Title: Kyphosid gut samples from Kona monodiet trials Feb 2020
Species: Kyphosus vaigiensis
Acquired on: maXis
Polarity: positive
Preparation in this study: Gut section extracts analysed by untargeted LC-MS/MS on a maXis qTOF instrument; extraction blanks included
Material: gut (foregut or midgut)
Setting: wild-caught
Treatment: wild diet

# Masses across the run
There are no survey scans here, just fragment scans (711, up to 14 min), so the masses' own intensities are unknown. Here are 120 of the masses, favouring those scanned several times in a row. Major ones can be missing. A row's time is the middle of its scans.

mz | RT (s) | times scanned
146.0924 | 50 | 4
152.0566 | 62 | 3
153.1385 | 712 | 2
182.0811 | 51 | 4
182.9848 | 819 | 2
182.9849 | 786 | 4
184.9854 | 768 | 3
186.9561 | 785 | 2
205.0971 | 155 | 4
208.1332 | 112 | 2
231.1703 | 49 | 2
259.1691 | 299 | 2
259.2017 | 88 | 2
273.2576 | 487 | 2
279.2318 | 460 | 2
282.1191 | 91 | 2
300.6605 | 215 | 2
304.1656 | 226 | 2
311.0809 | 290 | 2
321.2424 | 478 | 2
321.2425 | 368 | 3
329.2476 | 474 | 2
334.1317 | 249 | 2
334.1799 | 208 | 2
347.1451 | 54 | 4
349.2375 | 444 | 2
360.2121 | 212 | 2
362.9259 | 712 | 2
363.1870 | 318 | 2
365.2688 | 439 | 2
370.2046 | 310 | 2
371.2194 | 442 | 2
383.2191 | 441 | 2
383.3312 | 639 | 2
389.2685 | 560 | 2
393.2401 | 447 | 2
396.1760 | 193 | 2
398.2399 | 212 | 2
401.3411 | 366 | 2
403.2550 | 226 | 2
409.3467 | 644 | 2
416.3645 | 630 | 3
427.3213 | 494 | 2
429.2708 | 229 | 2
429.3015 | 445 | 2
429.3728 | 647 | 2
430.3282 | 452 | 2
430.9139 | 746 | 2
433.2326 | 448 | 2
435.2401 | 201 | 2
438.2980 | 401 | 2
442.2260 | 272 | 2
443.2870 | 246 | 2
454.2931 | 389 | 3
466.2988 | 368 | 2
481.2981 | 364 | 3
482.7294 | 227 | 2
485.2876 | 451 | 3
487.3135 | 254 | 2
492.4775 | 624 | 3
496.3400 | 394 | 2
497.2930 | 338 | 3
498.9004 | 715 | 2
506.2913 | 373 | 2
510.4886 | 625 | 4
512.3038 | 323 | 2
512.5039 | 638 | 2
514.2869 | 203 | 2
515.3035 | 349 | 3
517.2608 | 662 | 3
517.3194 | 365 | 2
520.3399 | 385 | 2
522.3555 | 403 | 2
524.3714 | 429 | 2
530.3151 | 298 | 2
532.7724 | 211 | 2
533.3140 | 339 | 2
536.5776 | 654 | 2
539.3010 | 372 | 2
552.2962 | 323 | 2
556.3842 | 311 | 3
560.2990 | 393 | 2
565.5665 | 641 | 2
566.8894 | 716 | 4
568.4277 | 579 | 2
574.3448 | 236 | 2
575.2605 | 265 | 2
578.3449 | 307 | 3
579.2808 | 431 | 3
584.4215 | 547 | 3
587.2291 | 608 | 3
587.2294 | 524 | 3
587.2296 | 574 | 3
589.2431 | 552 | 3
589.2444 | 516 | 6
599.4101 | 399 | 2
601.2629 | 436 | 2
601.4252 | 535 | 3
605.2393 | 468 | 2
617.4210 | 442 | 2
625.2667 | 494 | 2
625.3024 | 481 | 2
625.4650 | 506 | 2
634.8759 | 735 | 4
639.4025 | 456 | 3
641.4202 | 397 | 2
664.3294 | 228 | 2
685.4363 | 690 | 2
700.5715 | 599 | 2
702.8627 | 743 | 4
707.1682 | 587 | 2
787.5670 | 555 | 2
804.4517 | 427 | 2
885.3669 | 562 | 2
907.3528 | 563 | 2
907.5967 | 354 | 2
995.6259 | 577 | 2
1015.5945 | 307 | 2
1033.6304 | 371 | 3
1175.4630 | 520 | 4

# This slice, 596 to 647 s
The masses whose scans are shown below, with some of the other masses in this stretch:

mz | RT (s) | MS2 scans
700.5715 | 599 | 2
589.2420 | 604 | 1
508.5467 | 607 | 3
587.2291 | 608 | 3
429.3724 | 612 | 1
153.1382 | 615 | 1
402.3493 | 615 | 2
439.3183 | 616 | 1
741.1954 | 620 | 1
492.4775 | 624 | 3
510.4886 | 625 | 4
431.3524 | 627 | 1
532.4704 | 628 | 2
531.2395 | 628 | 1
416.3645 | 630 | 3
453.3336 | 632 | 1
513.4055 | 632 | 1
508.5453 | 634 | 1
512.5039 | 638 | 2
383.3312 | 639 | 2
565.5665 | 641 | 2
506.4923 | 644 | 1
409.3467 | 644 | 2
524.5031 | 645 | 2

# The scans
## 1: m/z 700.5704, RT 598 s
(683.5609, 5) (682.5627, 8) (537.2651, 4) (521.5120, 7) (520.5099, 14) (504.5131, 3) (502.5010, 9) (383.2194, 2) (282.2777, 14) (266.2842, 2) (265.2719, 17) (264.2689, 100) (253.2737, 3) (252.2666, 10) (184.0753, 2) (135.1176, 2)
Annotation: Lipid: HexCer 18:1;O2/16:0 (C40H77NO8, [M+H]+).

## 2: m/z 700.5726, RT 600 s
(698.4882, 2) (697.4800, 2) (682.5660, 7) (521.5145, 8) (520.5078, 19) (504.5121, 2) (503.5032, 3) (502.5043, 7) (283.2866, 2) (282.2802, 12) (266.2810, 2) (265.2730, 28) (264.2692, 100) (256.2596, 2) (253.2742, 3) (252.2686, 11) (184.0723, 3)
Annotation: Assigned ions: 520.5078 C34H66NO2+, 282.2802 C18H36NO+, 264.2692 C18H34N+, 252.2686 C17H34N+. The fragments point to hexosylceramide: HexCer 18:1;O2/16:0, C40H77NO8, [M+H]+.

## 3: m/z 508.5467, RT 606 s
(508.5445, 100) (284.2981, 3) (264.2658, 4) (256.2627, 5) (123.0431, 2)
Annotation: Composition C34H70NO+; not identified further. This scan alone may not settle the call.

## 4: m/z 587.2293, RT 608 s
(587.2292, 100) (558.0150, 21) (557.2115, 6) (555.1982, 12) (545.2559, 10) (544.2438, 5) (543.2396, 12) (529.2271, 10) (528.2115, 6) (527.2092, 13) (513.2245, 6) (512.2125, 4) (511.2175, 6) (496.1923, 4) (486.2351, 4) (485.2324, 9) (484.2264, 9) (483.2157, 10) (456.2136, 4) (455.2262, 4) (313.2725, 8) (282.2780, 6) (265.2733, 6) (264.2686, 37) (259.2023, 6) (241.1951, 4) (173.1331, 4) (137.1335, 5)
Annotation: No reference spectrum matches. Formula: undetermined. Neutral losses: CO2 to 543.2396, C2H4O2 to 527.2092. Fragments with one fitting formula: 173.1331 C13H17+.

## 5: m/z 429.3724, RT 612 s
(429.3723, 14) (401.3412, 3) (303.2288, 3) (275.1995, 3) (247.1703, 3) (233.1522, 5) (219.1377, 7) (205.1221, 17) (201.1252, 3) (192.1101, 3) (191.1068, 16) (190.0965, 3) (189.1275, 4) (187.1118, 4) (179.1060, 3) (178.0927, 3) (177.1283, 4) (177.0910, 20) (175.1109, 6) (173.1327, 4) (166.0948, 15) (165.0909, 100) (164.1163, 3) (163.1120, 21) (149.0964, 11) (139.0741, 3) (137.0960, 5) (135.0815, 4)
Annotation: Fragment formulas: 205.1221 C13H17O2+, 191.1068 C12H15O2+, 177.0910 C11H13O2+, 165.0909 C10H13O2+, 163.1120 C11H15O+, 149.0964 C10H13O+. Composition C29H49O2+; not identified further. Class: Prenol lipids.
Chance of each structure for C29H48O2 [M+H]+:
Cc1c(C)c2c(c(C)c1O)CCC(C)(C=CCC(C)CCCC(C)CCCC(C)C)O2: 0.26
not listed: 0.74

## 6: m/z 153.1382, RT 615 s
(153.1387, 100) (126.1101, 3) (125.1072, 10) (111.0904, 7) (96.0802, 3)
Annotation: Assigned product ions: 125.1072 C7H13N2+, 96.0802 C6H10N+. Composition C9H17N2+; not identified further. Class: Azepanes.

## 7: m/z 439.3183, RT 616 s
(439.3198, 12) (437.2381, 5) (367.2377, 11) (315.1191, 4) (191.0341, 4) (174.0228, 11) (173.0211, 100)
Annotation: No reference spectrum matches. Candidate ion formulas, none certain: C22H48O6P+, score 0.30.

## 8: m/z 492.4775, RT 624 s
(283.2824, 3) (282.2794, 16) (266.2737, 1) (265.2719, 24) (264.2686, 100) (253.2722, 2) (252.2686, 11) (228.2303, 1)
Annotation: Fragment formulas: 282.2794 C18H36NO+, 264.2686 C18H34N+. ceramide; Cer 18:1;O2/14:0; C32H63NO3; [M+H-H2O]+. Double-bond positions are not determined.

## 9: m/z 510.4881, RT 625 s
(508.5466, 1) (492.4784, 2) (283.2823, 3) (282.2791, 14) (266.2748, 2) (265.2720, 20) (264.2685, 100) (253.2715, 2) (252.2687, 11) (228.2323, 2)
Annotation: Appears at about the same time as scan 8, and together they fit one molecule, C32H63NO3, as [M+H-H2O]+ there and [M+H]+ here. [M+H]+ of Cer 18:1;O2/14:0, C32H63NO3 (rule-based lipid annotation). Double-bond positions are not determined.

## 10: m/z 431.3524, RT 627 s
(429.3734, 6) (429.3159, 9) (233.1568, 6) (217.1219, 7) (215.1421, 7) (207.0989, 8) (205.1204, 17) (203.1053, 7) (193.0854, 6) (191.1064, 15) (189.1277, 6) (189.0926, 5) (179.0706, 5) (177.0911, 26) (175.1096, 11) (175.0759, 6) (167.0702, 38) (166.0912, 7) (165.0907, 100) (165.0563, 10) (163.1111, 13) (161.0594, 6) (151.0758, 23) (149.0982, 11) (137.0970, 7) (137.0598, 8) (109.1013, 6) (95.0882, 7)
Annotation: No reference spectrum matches. Candidate ion formulas, none certain: C28H47O3+, score 0.75. If right, neutral C28H46O3, [M+H]+. Under C28H47O3+: fragment formulas: 191.1064 C12H15O2+, 177.0911 C11H13O2+, 167.0702 C9H11O3+, 165.0907 C10H13O2+, 163.1111 C11H15O+, 151.0758 C9H11O2+.

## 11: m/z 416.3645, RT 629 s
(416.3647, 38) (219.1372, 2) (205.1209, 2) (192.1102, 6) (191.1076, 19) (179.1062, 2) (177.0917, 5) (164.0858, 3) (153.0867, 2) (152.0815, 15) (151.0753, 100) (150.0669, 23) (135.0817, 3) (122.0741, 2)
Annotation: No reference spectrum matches. Candidate ion formulas, none certain: C24H51NO2P+, score 0.09.

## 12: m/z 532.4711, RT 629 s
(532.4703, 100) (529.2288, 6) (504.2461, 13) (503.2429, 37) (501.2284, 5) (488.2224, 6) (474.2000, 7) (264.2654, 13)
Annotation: Composition C32H63NNaO3+; not identified further. This ion alone may not settle the call.

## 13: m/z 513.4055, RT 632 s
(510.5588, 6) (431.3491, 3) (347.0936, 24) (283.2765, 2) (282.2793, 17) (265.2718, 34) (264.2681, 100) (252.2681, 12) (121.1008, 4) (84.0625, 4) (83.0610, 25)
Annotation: Peaks explained: 282.2793 C18H36NO+, 264.2681 C18H34N+, 83.0610 C4H7N2+. Ion formula probably C32H53N2O3+.

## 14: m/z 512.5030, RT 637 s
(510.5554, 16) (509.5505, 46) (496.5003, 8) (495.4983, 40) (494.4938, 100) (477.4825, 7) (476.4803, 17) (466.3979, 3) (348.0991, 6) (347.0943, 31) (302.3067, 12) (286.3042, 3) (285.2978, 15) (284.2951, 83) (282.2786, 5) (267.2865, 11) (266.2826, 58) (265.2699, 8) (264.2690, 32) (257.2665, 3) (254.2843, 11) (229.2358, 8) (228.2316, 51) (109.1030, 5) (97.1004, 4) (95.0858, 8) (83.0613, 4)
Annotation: Tentatively the lipid Cer 32:0;O2 (C32H65NO3, [M+H]+). This scan alone may not settle the call.

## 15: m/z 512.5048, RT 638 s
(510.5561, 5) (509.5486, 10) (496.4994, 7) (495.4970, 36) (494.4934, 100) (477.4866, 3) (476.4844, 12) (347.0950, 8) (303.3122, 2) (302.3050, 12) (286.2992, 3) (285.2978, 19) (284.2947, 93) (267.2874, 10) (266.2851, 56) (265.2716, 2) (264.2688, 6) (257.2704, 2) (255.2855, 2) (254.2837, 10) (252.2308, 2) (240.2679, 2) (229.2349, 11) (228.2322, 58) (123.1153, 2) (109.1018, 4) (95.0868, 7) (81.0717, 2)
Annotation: Fragment formulas: 494.4934 C32H64NO2+, 284.2947 C18H38NO+, 266.2851 C18H36N+, 228.2322 C14H30NO+. Tentative: Cer 32:0;O2 (C32H65NO3, [M+H]+). Belongs to ceramide.

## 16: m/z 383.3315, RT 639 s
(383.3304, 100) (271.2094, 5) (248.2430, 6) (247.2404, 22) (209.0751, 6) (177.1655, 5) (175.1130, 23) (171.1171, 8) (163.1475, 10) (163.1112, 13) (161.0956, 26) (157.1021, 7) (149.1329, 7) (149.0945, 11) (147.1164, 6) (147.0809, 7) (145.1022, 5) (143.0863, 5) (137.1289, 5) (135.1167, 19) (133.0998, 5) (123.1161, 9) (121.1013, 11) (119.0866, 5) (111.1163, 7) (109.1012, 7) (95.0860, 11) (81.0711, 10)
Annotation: Fragments: 163.1112 C11H15O+, 161.0956 C11H13O+, 135.1167 C10H15+. [M+H]+ of C27H42O; best candidate, uncertain: CC(C)CCCC(C)C1CCC2C3=CC=C4CC(=O)CCC4(C)C3CCC21C. Class: Steroids and steroid derivatives.
Chance of each structure for C27H42O [M+H]+:
CC(C)CCCC(C)C1CCC2C3=CC=C4CC(=O)CCC4(C)C3CCC21C: 0.64
3,5-cholestadien-7-one, CC(C)CCCC(C)C1CCC2C3C(=O)C=C4C=CCCC4(C)C3CCC12C: 0.10
not listed: 0.26

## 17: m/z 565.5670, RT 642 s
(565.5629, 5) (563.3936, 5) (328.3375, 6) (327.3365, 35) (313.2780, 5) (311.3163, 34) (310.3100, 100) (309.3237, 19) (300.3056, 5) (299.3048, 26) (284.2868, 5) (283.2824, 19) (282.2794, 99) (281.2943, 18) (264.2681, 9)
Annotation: Assigned product ions: 327.3365 C20H43N2O+, 310.3100 C20H40NO+, 282.2794 C18H36NO+, 264.2681 C18H34N+. Likely N-[2-(hexadecanoylamino)ethyl]octadecanamide, CCCCCCCCCCCCCCCCCC(=O)NCCNC(=O)CCCCCCCCCCCCCCC or a close isomer (C36H72N2O2, [M+H]+). Class: Fatty Acyls.

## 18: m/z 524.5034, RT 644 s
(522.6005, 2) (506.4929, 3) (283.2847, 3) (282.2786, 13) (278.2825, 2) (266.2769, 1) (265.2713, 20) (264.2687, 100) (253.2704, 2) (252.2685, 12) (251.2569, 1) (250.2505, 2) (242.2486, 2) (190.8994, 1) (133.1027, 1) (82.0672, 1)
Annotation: Fragments: 282.2786 C18H36NO+, 264.2687 C18H34N+, 252.2685 C17H34N+. Level 3: Cer 18:1;O2/15:0 | C33H65NO3 | [M+H]+. Double-bond positions are not determined.

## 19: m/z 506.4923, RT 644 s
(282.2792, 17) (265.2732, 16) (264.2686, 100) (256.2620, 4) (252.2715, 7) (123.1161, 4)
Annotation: Elutes with scan 18, and the two masses fit one molecule, C33H65NO3, as [M+H]+ there and [M+H-H2O]+ here. Peaks explained: 282.2792 C18H36NO+, 264.2686 C18H34N+. [M+H-H2O]+ of Cer 18:1;O2/15:0, C33H65NO3 (rule-based lipid annotation). Double-bond positions are not determined.

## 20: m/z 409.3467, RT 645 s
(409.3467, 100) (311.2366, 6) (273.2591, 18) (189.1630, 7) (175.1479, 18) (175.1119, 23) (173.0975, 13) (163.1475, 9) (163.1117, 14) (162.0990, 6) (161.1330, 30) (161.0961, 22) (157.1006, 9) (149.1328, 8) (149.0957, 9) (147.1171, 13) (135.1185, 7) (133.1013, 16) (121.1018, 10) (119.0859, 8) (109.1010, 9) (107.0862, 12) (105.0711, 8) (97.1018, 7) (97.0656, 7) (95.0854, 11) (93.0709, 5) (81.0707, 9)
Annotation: Fragments: 175.1119 C12H15O+, 161.1330 C12H17+, 161.0961 C11H13O+. Composition C29H45O+; not identified further. Class: Steroids and steroid derivatives.

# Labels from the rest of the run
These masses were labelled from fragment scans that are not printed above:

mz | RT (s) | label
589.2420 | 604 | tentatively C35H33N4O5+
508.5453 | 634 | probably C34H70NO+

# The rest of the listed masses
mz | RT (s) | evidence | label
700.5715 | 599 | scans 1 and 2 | HexCer 18:1;O2/16:0, C40H77NO8 [M+H]+
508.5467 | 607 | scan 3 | probably C34H70NO+
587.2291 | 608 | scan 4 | unknown
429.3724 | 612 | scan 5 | C29H49O2+
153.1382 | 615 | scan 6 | C9H17N2+
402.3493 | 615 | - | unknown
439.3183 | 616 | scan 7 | unknown
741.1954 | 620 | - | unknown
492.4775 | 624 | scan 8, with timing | probably [M+H-H2O]+ of the molecule that gives 510.4886 (Cer 18:1;O2/14:0)
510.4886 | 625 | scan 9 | Cer 18:1;O2/14:0, C32H63NO3 [M+H]+
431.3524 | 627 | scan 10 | unknown
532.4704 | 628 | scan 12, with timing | probably [M+Na]+ of the molecule that gives 510.4886 (Cer 18:1;O2/14:0)
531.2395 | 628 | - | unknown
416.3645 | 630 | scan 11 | unknown
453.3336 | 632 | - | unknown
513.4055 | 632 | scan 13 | tentatively C32H53N2O3+
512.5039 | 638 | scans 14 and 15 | tentatively Cer 32:0;O2, C32H65NO3 [M+H]+
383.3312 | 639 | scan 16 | tentatively CC(C)CCCC(C)C1CCC2C3=CC=C4CC(=O)CCC4(C)C3CCC21C, C27H42O [M+H]+
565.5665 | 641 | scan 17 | likely N-[2-(hexadecanoylamino)ethyl]octadecanamide or an isomer, C36H72N2O2 [M+H]+, usually a lab contaminant
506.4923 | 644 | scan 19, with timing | probably [M+H-H2O]+ of the molecule that gives 524.5031 (Cer 18:1;O2/15:0)
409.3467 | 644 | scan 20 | C29H45O+
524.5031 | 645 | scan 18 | Cer 18:1;O2/15:0, C33H65NO3 [M+H]+

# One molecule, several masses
- At 625 s, 3 masses probably come from one molecule, Cer 18:1;O2/14:0 (C32H63NO3): 510.4886 [M+H]+, 532.4704 [M+Na]+ and 492.4775 [M+H-H2O]+.
- At 645 s, 2 masses probably come from one molecule, Cer 18:1;O2/15:0 (C33H65NO3): 524.5031 [M+H]+ and 506.4923 [M+H-H2O]+.